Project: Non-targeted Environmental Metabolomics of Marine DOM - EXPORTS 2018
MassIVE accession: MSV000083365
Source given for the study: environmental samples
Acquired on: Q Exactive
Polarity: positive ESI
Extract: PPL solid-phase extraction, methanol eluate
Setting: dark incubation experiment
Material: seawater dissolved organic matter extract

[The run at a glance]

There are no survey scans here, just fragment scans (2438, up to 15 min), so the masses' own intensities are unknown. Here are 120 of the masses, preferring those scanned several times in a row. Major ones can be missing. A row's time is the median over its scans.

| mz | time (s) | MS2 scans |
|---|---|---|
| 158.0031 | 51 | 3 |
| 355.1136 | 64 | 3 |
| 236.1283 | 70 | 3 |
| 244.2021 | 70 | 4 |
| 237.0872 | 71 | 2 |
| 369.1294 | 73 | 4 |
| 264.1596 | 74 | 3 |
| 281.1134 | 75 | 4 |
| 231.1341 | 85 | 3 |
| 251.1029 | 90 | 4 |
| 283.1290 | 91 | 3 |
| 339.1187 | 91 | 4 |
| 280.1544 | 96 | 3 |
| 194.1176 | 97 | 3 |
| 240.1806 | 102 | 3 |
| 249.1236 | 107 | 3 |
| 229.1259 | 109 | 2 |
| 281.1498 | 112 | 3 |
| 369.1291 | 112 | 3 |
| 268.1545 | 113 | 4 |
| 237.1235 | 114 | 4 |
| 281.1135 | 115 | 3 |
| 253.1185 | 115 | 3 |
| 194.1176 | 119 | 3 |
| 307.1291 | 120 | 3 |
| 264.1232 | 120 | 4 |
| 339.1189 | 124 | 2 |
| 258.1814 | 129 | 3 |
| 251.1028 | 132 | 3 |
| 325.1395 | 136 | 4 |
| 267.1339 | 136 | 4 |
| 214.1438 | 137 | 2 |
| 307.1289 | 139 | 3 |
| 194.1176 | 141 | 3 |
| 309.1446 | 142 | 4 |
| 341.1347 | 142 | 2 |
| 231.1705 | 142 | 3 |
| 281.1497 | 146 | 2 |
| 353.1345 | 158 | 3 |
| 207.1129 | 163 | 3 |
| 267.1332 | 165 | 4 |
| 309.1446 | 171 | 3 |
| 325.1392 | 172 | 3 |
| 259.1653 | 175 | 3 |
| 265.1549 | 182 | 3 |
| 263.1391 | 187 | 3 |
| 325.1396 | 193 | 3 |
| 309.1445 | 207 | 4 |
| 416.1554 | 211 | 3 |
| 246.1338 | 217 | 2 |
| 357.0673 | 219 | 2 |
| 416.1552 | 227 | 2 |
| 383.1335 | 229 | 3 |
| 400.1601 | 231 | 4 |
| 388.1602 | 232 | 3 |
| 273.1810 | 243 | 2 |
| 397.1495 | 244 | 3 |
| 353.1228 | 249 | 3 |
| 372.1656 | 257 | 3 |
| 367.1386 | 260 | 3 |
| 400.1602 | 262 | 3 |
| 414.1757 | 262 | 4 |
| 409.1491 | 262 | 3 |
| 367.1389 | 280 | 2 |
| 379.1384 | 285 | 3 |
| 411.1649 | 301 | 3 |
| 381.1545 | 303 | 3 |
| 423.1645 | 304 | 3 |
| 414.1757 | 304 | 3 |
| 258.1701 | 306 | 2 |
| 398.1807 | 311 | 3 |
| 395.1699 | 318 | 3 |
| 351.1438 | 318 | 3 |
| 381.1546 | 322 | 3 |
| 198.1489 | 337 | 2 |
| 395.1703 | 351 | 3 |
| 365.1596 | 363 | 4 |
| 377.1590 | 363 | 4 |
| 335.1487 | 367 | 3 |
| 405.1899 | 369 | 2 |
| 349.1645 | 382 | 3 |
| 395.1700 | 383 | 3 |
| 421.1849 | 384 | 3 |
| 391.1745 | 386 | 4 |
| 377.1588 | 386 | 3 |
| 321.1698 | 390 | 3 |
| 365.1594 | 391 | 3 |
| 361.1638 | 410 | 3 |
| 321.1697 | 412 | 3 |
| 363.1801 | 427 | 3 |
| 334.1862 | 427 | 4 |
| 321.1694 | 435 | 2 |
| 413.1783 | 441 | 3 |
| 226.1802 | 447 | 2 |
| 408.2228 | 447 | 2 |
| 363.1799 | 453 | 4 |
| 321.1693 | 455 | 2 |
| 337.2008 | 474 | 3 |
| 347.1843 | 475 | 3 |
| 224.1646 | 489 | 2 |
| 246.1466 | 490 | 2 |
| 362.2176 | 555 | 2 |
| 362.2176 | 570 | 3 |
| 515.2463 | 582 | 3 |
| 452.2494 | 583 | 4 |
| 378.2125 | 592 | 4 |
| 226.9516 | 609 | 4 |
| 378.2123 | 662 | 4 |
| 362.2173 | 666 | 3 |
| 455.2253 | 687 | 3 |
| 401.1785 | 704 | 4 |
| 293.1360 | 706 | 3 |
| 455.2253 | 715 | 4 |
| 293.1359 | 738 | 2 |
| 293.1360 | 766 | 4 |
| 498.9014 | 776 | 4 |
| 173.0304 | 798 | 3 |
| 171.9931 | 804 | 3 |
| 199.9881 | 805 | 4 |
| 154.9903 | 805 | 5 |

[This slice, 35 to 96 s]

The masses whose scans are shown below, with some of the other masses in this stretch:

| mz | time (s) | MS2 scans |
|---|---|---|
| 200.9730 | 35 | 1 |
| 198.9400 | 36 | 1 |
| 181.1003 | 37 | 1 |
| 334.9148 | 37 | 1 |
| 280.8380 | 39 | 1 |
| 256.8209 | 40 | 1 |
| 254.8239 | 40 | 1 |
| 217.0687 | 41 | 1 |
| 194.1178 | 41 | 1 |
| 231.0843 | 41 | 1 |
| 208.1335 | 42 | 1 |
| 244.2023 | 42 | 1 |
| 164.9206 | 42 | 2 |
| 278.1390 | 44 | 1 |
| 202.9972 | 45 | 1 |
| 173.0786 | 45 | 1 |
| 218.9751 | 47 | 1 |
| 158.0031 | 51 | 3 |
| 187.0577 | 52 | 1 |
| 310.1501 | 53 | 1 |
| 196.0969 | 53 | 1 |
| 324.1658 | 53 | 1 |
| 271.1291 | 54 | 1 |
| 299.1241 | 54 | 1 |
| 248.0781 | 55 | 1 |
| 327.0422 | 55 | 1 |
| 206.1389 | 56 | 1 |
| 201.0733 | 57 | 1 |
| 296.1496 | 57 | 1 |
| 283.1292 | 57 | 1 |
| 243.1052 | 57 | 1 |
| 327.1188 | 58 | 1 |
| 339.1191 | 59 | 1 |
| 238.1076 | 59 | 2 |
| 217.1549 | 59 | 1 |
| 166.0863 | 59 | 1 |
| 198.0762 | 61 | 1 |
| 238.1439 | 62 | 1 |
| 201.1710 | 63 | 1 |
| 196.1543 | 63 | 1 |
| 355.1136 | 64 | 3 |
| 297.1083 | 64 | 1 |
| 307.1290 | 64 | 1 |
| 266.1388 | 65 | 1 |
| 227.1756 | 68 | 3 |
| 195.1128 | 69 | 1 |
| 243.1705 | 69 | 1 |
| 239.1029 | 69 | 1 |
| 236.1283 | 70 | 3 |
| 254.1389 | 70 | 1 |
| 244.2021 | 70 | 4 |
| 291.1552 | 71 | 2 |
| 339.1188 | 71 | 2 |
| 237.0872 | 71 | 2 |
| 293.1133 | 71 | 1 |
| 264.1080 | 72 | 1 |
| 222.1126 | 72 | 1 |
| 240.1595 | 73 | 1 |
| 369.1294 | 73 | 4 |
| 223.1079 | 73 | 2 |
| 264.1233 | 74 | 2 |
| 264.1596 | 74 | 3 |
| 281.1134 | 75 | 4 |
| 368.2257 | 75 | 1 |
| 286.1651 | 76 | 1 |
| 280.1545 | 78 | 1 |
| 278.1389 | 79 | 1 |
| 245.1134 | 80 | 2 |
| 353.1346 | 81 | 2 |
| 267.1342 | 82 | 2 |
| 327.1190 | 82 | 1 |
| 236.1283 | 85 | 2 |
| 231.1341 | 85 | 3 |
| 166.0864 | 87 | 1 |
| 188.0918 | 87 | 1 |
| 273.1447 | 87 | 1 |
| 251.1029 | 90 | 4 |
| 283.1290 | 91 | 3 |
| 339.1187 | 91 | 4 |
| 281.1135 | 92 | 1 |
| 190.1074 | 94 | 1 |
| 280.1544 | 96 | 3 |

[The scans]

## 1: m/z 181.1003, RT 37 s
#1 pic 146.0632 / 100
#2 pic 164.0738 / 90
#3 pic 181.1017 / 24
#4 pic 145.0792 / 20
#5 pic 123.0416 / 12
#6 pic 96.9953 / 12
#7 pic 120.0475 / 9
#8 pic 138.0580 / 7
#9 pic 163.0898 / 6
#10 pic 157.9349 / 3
Likely formula C6H16N2O2S ([M+H]+, ion C6H17N2O2S+).
Peaks:
  120.0475 C4H10NOS+ loss of C2H7NO
  138.0580 C4H12NO2S+ loss of C2H5N
  145.0792 C6H13N2S+ loss of 2 H2O
  146.0632 C6H12NOS+ loss of H2O + NH3
  163.0898 C6H15N2OS+ loss of H2O
  164.0738 C6H14NO2S+ loss of NH3
  181.1017 precursor

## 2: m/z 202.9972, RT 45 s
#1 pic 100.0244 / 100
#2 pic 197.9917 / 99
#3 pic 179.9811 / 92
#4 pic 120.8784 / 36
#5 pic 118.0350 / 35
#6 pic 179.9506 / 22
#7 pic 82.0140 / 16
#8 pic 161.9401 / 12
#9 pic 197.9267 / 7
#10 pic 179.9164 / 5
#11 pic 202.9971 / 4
Probably not a sample metabolite as such: magnesium adduct ion, MgC4H7N2O4S+.

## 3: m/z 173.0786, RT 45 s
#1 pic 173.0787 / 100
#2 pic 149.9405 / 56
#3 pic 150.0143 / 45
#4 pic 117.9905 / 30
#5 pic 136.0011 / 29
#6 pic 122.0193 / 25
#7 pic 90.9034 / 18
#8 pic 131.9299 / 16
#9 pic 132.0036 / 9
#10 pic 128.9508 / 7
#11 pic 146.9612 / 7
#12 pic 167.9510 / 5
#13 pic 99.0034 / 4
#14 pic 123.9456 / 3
Ion formula probably C6H14NaO4+. This spectrum alone may not be enough to confirm it. Some main peaks are unassigned, so the spectrum may be mixed.

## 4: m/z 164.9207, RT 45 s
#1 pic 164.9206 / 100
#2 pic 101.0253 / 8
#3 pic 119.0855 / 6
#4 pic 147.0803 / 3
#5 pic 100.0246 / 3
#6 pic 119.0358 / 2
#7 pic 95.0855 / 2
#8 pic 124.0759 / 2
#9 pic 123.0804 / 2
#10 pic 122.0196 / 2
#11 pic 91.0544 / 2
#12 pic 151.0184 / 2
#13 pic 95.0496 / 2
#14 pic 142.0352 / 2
No formula scored well. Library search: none.

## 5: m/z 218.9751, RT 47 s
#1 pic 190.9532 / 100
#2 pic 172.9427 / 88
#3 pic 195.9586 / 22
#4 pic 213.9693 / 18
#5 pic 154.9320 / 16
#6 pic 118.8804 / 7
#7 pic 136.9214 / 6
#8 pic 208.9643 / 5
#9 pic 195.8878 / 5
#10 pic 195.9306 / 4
Likely inorganic or metal-containing ion.

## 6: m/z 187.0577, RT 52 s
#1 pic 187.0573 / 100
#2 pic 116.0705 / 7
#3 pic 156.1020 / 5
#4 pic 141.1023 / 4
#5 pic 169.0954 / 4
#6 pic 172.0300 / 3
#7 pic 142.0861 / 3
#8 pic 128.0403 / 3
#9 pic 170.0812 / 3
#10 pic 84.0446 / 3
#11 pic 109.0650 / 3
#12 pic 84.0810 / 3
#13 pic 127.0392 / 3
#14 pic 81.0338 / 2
Low-mass fragments fit 84.0446 C4H6NO+. No formula scored well. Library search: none.

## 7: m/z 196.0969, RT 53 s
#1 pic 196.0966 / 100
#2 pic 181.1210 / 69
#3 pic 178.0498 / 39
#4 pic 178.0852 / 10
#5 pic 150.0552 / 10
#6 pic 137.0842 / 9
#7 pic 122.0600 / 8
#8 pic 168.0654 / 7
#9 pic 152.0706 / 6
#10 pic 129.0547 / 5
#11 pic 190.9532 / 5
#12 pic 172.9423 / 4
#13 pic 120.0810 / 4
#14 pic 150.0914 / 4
Ion formula C10H14NO3+; adduct and structure open.

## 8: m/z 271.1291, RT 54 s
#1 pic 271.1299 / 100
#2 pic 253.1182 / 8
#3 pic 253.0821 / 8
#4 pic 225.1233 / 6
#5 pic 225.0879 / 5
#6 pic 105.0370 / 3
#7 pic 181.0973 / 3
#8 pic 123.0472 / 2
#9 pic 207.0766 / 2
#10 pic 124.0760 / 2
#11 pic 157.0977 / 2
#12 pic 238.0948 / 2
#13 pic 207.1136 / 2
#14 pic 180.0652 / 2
Ion formula probably C12H19N2O5+.
Peaks:
  124.0760 C7H10NO+
  157.0977 C7H13N2O2+
  180.0652 C9H10NO3+ loss of C3H9NO2
  181.0973 C9H13N2O2+ loss of C3H6O3
  207.0766 C10H11N2O3+
  207.1136 C11H15N2O2+ loss of CH2O2 + H2O
  225.0879 C10H13N2O4+ loss of C2H6O
  225.1233 C11H17N2O3+ loss of CH2O2
  238.0948 C11H14N2O4+•
  253.1182 C12H17N2O4+ loss of H2O
  271.1299 precursor

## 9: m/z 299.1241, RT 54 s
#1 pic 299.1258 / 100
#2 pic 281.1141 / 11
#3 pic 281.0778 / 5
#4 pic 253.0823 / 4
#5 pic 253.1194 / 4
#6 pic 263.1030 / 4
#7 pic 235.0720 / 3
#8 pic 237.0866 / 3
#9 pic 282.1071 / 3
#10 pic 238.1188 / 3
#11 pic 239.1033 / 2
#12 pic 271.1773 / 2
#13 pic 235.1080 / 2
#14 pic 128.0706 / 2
Mass differences fit H2O to 281.1141, 2 H2O to 263.1030, CH2O2 to 253.1194, C2H6O to 253.0823. Low-mass fragments fit 128.0706 C6H10NO2+. No formula scored well. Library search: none.

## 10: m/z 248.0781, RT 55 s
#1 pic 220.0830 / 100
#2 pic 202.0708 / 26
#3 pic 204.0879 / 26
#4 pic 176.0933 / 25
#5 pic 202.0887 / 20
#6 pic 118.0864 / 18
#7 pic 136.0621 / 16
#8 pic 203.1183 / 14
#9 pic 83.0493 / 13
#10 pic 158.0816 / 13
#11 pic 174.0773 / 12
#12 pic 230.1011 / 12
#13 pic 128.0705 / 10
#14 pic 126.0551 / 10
Mass differences fit CO to 220.0830, CO2 to 204.0879, C2H2O3 to 174.0773. Ranked ion formulas (unconfirmed): C10H10N5O3+, score 0.88. If right, neutral C10H9N5O3, [M+H]+. If C10H10N5O3+: fragments: 220.0830 C9H10N5O2+, 204.0879 C9H10N5O+, 176.0933 C8H10N5+, 174.0773 C8H8N5+, 136.0621 C5H6N5+, 126.0551 C6H8NO2+, 83.0493 C5H7O+. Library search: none.

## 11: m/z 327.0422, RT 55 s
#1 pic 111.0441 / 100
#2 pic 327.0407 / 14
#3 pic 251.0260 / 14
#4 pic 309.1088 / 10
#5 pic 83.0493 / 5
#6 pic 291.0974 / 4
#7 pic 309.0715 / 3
Low-mass fragments fit 111.0441 C6H7O2+. Ranked ion formulas (unconfirmed): C18H12ClO4+, score 0.13. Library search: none.

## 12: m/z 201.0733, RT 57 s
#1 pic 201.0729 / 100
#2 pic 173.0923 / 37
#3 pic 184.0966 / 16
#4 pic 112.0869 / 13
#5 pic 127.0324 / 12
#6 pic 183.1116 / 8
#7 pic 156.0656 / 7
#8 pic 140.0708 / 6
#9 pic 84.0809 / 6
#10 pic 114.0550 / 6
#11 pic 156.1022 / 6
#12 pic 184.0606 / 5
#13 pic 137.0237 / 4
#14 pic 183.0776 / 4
Low-mass fragments fit 156.0656 C7H10NO3+. No formula scored well. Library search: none.

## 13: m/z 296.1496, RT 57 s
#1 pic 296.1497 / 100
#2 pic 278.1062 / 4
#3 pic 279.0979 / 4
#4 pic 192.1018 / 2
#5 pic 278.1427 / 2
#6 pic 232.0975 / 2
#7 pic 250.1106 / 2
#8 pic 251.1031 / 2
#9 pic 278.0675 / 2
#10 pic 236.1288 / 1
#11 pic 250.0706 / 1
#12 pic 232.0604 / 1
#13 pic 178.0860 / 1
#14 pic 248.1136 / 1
Ion formula C15H22NO5+; adduct and structure open. Another ion of the same compound would help confirm this.

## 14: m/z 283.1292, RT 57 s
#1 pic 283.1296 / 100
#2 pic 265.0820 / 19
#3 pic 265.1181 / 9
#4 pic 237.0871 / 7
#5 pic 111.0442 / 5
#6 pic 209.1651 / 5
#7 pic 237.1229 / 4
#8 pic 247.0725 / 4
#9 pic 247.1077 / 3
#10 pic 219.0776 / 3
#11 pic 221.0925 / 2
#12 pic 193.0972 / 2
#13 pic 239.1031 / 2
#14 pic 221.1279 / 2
Ion formula probably C13H19N2O5+.
Peaks:
  111.0442 C6H7O2+
  193.0972 C10H13N2O2+ loss of C3H6O3
  221.0925 C11H13N2O3+ loss of C2H6O2
  221.1279 C12H17N2O2+ loss of CH2O3
  237.0871 C11H13N2O4+ loss of C2H6O
  237.1229 C12H17N2O3+ loss of CH2O2
  239.1031 C11H15N2O4+ loss of C2H4O
  247.1077 C13H15N2O3+ loss of 2 H2O
  265.1181 C13H17N2O4+ loss of H2O
  283.1296 precursor

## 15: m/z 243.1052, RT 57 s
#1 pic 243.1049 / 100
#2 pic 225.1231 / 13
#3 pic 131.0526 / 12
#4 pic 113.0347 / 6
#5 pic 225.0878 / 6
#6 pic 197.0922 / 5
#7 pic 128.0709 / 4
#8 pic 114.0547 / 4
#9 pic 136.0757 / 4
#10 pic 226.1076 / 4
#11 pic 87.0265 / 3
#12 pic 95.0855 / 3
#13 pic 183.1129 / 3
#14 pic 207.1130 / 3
Low-mass fragments fit 114.0547 C5H8NO2+, 95.0855 C7H11+. No formula scored well. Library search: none.

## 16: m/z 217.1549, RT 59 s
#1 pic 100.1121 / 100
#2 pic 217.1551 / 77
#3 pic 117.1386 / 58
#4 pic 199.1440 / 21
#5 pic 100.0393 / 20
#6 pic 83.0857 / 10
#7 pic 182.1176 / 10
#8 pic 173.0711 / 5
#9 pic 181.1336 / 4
Likely formula C10H20N2O3 ([M+H]+, ion C10H21N2O3+). Class: Fatty Acyls.
Possible structures for C10H20N2O3 [M+H]+ (probability):
  4-(6-aminohexylamino)-4-oxobutanoic acid, NCCCCCCNC(=O)CCC(=O)O (in silico), p=0.17
  something else, p=0.83
Peaks:
  83.0857 C6H11+
  100.0393 C4H6NO2+
  100.1121 C6H14N+
  117.1386 C6H17N2+
  181.1336 C10H17N2O+ loss of 2 H2O
  182.1176 C10H16NO2+ loss of H2O + NH3
  199.1440 C10H19N2O2+ loss of H2O
  217.1551 precursor

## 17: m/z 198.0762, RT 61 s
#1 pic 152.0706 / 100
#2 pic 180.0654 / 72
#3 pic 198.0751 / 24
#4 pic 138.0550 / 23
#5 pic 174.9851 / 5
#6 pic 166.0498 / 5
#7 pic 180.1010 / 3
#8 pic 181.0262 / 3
Likely formula C9H11NO4 ([M+H]+, ion C9H12NO4+).
Peaks:
  138.0550 C7H8NO2+ loss of C2H4O2
  152.0706 C8H10NO2+ loss of CH2O2
  166.0498 C8H8NO3+ loss of CH4O
  180.0654 C9H10NO3+ loss of H2O
  198.0751 precursor

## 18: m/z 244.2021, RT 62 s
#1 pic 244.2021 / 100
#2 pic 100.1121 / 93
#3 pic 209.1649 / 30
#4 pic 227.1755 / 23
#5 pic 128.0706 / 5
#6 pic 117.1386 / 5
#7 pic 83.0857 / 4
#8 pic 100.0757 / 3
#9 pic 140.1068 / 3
[M+H]+ of C12H25N3O2; best candidate, uncertain: N'-(6-aminohexyl)hexanediamide, NCCCCCCNC(=O)CCCCC(N)=O.
Possible structures for C12H25N3O2 [M+H]+ (probability):
  N'-(6-aminohexyl)hexanediamide, NCCCCCCNC(=O)CCCCC(N)=O, p=0.52
  something else, p=0.48
Peaks:
  100.1121 C6H14N+
  117.1386 C6H17N2+
  128.0706 C6H10NO2+
  209.1649 C12H21N2O+ loss of H2O + NH3
  227.1755 C12H23N2O2+ loss of NH3
  244.2021 precursor

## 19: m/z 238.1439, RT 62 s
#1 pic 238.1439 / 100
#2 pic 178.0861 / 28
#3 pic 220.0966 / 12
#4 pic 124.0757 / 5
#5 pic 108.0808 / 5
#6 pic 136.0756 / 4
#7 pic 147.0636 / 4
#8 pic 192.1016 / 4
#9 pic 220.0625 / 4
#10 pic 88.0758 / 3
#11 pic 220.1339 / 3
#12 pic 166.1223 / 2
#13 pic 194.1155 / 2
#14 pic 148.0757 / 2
Ion formula C13H20NO3+; adduct and structure open.
Peaks:
  88.0758 C4H10NO+
  108.0808 C7H10N+
  124.0757 C7H10NO+
  136.0756 C8H10NO+
  148.0757 C9H10NO+ loss of C4H10O2
  166.1223 C10H16NO+ loss of C3H4O2
  178.0861 C10H12NO2+ loss of C3H8O
  192.1016 C11H14NO2+ loss of C2H6O
  220.1339 C13H18NO2+ loss of H2O
  238.1439 precursor

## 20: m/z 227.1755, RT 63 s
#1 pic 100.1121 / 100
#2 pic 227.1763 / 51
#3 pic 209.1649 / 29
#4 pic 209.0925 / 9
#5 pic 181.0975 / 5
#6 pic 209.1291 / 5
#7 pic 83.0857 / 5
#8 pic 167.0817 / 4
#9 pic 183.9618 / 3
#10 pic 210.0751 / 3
Likely formula C12H22N2O2 ([M+H]+, ion C12H23N2O2+).
Peaks:
  83.0857 C6H11+
  100.1121 C6H14N+
  209.1649 C12H21N2O+ loss of H2O
  227.1763 precursor

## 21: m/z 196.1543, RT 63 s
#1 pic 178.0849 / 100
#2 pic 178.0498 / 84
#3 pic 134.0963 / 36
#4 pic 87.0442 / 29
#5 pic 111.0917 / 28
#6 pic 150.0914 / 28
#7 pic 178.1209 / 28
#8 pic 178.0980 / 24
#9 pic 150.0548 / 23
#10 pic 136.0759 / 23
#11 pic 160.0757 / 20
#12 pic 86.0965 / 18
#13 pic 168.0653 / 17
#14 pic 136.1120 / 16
Ion formula probably C8H22NO4+. This spectrum alone may not be enough to confirm it.

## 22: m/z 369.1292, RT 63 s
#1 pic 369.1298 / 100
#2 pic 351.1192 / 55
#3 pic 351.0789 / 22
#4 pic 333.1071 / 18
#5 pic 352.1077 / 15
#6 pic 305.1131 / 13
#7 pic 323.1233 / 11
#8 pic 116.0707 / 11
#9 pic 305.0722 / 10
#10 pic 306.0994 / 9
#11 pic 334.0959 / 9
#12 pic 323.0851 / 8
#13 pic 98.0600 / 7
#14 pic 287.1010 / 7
Mass differences fit H2O to 351.1192, 2 H2O to 333.1071, CH2O2 to 323.1233, CH2O2 + H2O to 305.1131. Low-mass fragments fit 116.0707 C5H10NO2+, 98.0600 C5H8NO+. No formula scored well. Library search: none.

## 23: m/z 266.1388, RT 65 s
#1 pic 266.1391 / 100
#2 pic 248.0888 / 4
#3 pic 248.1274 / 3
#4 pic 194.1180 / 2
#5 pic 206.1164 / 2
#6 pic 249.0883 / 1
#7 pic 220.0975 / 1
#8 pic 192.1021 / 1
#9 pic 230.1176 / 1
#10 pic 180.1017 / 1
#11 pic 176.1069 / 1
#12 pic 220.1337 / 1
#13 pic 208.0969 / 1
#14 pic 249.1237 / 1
Ion formula C14H20NO4+; adduct and structure open.
Peaks:
  176.1069 C11H14NO+ loss of C3H6O3
  180.1017 C10H14NO2+ loss of C4H6O2
  192.1021 C11H14NO2+ loss of C3H6O2
  194.1180 C11H16NO2+ loss of C3H4O2
  208.0969 C11H14NO3+ loss of C3H6O
  220.0975 C12H14NO3+ loss of C2H6O
  220.1337 C13H18NO2+ loss of CH2O2
  230.1176 C14H16NO2+ loss of 2 H2O
  248.1274 C14H18NO3+ loss of H2O
  266.1391 precursor

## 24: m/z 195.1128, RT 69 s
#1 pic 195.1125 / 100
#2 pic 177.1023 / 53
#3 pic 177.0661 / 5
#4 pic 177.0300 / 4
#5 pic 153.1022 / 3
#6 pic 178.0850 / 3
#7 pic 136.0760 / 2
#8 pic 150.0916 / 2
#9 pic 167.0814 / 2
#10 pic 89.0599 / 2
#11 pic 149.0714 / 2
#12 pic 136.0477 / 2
Ion formula C10H15N2O2+; adduct and structure open.
Peaks:
  136.0760 C8H10NO+ loss of C2H5NO
  150.0916 C9H12NO+ loss of CH3NO
  153.1022 C8H13N2O+ loss of C2H2O
  167.0814 C8H11N2O2+ loss of C2H4
  177.1023 C10H13N2O+ loss of H2O
  195.1125 precursor

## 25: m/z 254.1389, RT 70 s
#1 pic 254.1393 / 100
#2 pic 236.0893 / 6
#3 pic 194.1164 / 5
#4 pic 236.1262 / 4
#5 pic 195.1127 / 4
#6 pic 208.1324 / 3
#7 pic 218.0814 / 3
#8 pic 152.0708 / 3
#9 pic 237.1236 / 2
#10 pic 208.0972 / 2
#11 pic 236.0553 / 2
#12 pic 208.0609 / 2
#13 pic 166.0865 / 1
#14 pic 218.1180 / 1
Ion formula probably C13H20NO4+.
Peaks:
  152.0708 C8H10NO2+
  166.0865 C9H12NO2+ loss of C4H8O2
  208.0972 C11H14NO3+ loss of C2H6O
  208.1324 C12H18NO2+ loss of CH2O2
  218.1180 C13H16NO2+ loss of 2 H2O
  254.1393 precursor

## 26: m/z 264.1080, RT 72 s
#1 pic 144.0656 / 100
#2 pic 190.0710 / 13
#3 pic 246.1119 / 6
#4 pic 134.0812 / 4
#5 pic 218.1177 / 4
Likely formula C10H17NO7 ([M+H]+, ion C10H18NO7+).
Possible structures for C10H17NO7 [M+H]+ (probability):
  CC(O)C(NC(CCCC(=O)O)C(=O)O)C(=O)O, p=0.10
  2-acetamido-5-(2,3-dihydroxypropoxy)-5-oxopentanoic acid, CC(=O)NC(CCC(=O)OCC(O)CO)C(=O)O, p=0.08
  something else, p=0.82
Peaks:
  144.0656 C6H10NO3+
  190.0710 C7H12NO5+ loss of C3H6O2

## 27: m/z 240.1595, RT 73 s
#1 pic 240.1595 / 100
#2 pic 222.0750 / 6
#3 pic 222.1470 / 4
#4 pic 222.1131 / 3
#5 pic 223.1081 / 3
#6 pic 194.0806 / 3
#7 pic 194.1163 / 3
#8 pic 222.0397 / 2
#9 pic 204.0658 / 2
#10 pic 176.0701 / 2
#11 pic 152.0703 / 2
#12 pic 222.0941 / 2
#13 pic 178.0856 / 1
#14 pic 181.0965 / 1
Ion formula probably C13H22NO3+. This scan alone may not settle the call.

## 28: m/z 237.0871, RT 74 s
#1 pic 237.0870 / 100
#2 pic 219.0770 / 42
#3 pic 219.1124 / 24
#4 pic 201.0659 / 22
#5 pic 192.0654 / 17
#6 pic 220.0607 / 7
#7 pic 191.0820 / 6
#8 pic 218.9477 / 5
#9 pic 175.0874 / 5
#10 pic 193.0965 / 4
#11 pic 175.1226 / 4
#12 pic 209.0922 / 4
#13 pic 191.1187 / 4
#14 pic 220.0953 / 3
Likely formula C11H12N2O4 ([M+H]+, ion C11H13N2O4+).
Peaks:
  175.0874 C10H11N2O+ loss of CH2O3
  191.0820 C10H11N2O2+ loss of CH2O2
  192.0654 C10H10NO3+ loss of CH3NO
  193.0965 C10H13N2O2+ loss of CO2
  201.0659 C11H9N2O2+ loss of 2 H2O
  209.0922 C10H13N2O3+ loss of CO
  219.0770 C11H11N2O3+ loss of H2O
  220.0607 C11H10NO4+ loss of NH3
  237.0870 precursor

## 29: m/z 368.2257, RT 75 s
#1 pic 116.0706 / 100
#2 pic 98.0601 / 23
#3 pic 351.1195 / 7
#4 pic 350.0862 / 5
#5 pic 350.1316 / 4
Ranked ion formulas (unconfirmed): C20H34NO3S+, score 0.69. If right, neutral C20H33NO3S, [M+H]+. If C20H34NO3S+: assigned product ions: 116.0706 C5H10NO2+, 98.0601 C5H8NO+. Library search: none.

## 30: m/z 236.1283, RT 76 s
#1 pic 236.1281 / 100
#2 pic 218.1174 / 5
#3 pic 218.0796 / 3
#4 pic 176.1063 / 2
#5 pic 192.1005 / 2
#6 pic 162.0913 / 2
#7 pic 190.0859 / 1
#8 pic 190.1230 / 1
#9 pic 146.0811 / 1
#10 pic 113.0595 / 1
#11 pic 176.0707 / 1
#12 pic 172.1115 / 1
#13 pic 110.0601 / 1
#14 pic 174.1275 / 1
Likely formula C13H17NO3 ([M+H]+, ion C13H18NO3+).
Possible structures for C13H17NO3 [M+H]+ (probability):
  Virosine B, O=C1C=C2CC3C(O)CC2(O1)C1CCCCN31, p=0.16
  O=C1C=C2CC(O)C3CC2(O1)C1CCCCN31, p=0.04
  O=C1C=C2C(O)CC3CC2(O1)C1CCCCN31, p=0.03
  something else, p=0.77
Peaks:
  110.0601 C6H8NO+
  113.0595 C6H9O2+
  146.0811 C6H12NO3+ loss of C7H6
  162.0913 C10H12NO+ loss of C3H6O2
  172.1115 C12H14N+ loss of CH2O2 + H2O
  174.1275 C12H16N+ loss of CH2O3
  176.0707 C10H10NO2+ loss of C3H8O
  176.1063 C11H14NO+ loss of C2H4O2
  190.0859 C11H12NO2+ loss of C2H6O
  190.1230 C12H16NO+ loss of CH2O2
  218.1174 C13H16NO2+ loss of H2O
  236.1281 precursor

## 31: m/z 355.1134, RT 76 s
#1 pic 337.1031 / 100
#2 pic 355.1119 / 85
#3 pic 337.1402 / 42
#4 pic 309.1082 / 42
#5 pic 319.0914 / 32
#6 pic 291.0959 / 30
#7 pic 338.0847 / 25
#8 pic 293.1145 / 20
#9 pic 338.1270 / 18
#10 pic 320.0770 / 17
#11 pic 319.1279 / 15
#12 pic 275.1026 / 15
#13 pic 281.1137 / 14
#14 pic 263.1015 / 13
Likely formula C15H18N2O8 ([M+H]+, ion C15H19N2O8+).
Peaks:
  275.1026 C14H15N2O4+ loss of CH4O4
  281.1137 C13H17N2O5+ loss of C2H2O3
  291.0959 C11H17NO8+•
  309.1082 C14H17N2O6+ loss of CH2O2
  320.0770 C15H14NO7+ loss of H2O + NH3
  337.1031 C15H17N2O7+ loss of H2O
  355.1119 precursor

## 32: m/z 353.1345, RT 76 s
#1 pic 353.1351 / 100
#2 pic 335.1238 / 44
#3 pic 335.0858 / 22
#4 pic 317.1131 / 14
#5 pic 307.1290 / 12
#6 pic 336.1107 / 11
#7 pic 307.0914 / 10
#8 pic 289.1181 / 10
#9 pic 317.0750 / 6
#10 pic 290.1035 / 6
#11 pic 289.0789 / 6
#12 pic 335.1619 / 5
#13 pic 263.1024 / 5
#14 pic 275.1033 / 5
Ion formula probably C16H21N2O7+.
Peaks:
  263.1024 C13H15N2O4+ loss of C3H6O3
  275.1033 C14H15N2O4+ loss of C2H6O3
  289.1181 C15H17N2O4+ loss of CH2O2 + H2O
  307.1290 C15H19N2O5+ loss of CH2O2
  317.1131 C16H17N2O5+ loss of 2 H2O
  335.1238 C16H19N2O6+ loss of H2O
  353.1351 precursor

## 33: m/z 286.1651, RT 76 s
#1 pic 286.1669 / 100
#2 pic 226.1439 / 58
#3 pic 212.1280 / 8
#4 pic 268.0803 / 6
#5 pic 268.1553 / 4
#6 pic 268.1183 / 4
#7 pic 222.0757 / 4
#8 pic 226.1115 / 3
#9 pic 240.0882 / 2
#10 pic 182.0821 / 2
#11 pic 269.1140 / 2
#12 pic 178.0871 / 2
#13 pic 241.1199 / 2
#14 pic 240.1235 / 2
Mass differences fit C2H4O2 to 226.1439. Ranked ion formulas (unconfirmed): C14H24NO5+, score 0.77. If right, neutral C14H23NO5, [M+H]+. If C14H24NO5+: fragment formulas: 268.1553 C14H22NO4+, 226.1439 C12H20NO3+, 212.1280 C11H18NO3+. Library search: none.

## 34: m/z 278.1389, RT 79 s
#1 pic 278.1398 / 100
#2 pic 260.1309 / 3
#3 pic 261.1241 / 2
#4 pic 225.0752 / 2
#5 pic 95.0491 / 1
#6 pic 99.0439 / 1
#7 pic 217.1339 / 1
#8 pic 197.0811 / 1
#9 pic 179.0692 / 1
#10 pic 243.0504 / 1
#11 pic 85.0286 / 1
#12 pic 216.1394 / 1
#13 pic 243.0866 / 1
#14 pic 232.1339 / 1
Ion formula probably C15H20NO4+.
Peaks:
  85.0286 C4H5O2+
  95.0491 C6H7O+
  99.0439 C5H7O2+
  197.0811 C10H13O4+ loss of C5H7N
  216.1394 C14H18NO+ loss of CH2O3
  232.1339 C14H18NO2+ loss of CH2O2
  278.1398 precursor

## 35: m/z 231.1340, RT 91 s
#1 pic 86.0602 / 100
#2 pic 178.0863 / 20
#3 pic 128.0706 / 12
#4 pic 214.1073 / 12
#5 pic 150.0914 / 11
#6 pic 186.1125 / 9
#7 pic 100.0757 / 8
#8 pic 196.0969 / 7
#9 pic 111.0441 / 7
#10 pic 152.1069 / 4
Likely formula C10H18N2O4 ([M+H]+, ion C10H19N2O4+). Class: Carboxylic acids and derivatives.
Peaks:
  86.0602 C4H8NO+
  100.0757 C5H10NO+
  111.0441 C6H7O2+
  128.0706 C6H10NO2+
  150.0914 C9H12NO+
  152.1069 C9H14NO+ loss of CH5NO3
  178.0863 C10H12NO2+ loss of 2 H2O + NH3
  186.1125 C9H16NO3+ loss of CH3NO
  196.0969 C10H14NO3+ loss of H2O + NH3
  214.1073 C10H16NO4+ loss of NH3

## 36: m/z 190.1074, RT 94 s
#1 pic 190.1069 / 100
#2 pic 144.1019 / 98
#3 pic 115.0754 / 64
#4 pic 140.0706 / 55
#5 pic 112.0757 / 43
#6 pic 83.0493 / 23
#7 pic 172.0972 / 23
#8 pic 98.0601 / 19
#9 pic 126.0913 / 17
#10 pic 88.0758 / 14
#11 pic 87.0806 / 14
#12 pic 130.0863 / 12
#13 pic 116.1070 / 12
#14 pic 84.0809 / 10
Ion formula C8H16NO4+; adduct and structure open.
Peaks:
  83.0493 C5H7O+
  84.0809 C5H10N+
  87.0806 C5H11O+
  88.0758 C4H10NO+
  98.0601 C5H8NO+ loss of C3H8O3
  112.0757 C6H10NO+ loss of C2H6O3
  115.0754 C6H11O2+ loss of C2H5NO2
  116.1070 C6H14NO+ loss of C2H2O3
  126.0913 C7H12NO+ loss of CH2O2 + H2O
  130.0863 C6H12NO2+ loss of C2H4O2
  140.0706 C7H10NO2+
  144.1019 C7H14NO2+ loss of CH2O2
  172.0972 C8H14NO3+ loss of H2O
  190.1069 precursor

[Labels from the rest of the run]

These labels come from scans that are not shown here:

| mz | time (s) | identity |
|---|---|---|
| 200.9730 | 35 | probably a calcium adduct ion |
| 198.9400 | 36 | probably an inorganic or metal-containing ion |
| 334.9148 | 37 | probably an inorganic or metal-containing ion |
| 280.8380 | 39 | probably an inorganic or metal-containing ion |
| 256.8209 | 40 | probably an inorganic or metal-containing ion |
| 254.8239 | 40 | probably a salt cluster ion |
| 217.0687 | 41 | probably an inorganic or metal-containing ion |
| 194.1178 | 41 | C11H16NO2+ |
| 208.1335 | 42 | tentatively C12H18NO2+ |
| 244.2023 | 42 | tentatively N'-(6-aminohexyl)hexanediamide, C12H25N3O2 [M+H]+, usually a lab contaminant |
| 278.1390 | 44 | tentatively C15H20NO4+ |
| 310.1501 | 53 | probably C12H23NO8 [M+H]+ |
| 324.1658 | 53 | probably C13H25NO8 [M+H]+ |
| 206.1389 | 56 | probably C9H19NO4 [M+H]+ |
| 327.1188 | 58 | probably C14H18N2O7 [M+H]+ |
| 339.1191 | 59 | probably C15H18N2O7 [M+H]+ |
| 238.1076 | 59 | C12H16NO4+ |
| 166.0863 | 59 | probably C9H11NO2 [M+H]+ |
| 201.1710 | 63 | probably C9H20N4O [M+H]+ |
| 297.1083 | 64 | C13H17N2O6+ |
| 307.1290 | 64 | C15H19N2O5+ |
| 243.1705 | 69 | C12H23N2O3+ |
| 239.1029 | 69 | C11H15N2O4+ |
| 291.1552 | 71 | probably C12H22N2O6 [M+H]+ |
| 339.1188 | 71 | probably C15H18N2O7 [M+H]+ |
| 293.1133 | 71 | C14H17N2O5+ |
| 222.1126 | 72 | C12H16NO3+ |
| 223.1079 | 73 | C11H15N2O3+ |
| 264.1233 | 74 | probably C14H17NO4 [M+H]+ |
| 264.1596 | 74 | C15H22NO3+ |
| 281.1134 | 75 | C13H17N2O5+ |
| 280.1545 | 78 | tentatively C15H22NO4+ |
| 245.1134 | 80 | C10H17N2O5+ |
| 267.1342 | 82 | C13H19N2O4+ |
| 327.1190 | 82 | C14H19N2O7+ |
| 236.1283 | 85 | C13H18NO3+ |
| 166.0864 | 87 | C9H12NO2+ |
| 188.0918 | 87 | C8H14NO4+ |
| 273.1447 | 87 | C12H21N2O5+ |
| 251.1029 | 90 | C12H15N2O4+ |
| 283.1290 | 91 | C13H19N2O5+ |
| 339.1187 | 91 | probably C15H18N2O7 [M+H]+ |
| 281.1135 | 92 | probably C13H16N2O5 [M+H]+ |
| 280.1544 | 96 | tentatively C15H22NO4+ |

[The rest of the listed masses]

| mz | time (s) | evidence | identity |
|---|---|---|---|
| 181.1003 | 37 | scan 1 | probably C6H16N2O2S [M+H]+ |
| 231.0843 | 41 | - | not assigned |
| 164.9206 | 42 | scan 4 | not assigned |
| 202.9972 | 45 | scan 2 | probably a magnesium adduct ion |
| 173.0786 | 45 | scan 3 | tentatively C6H14NaO4+ (the spectrum may be mixed) |
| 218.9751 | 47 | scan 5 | probably an inorganic or metal-containing ion |
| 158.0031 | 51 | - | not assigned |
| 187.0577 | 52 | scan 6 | not assigned |
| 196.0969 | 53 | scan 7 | probably C10H14NO3+ |
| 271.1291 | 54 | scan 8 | tentatively C12H19N2O5+ |
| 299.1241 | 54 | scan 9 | not assigned |
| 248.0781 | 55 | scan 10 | not assigned |
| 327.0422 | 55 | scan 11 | not assigned |
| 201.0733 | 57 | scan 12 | not assigned |
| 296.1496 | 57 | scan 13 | probably C15H22NO5+ |
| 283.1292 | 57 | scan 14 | tentatively C13H19N2O5+ |
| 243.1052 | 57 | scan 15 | not assigned |
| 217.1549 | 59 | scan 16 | probably C10H20N2O3 [M+H]+ |
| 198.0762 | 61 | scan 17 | probably C9H11NO4 [M+H]+ |
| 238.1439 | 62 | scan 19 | C13H20NO3+ |
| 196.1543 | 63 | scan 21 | tentatively C8H22NO4+ |
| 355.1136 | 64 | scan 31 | probably C15H18N2O8 [M+H]+ |
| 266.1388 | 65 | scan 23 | C14H20NO4+ |
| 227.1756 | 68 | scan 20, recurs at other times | probably C12H22N2O2 [M+H]+ (perhaps background, or a peak's tail) |
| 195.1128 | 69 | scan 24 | C10H15N2O2+ |
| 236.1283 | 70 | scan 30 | probably C13H17NO3 [M+H]+ |
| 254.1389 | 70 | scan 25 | tentatively C13H20NO4+ |
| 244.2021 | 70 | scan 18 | tentatively N'-(6-aminohexyl)hexanediamide, C12H25N3O2 [M+H]+, usually a lab contaminant |
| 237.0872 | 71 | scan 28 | probably C11H12N2O4 [M+H]+ |
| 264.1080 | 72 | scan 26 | probably C10H17NO7 [M+H]+ |
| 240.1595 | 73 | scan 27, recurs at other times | tentatively C13H22NO3+ (perhaps background, or a peak's tail) |
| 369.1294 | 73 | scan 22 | not assigned |
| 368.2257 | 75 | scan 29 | not assigned |
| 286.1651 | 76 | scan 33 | not assigned |
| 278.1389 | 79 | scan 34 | tentatively C15H20NO4+ |
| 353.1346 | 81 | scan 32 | tentatively C16H21N2O7+ |
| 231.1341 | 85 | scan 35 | probably C10H18N2O4 [M+H]+ |
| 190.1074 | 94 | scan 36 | C8H16NO4+ |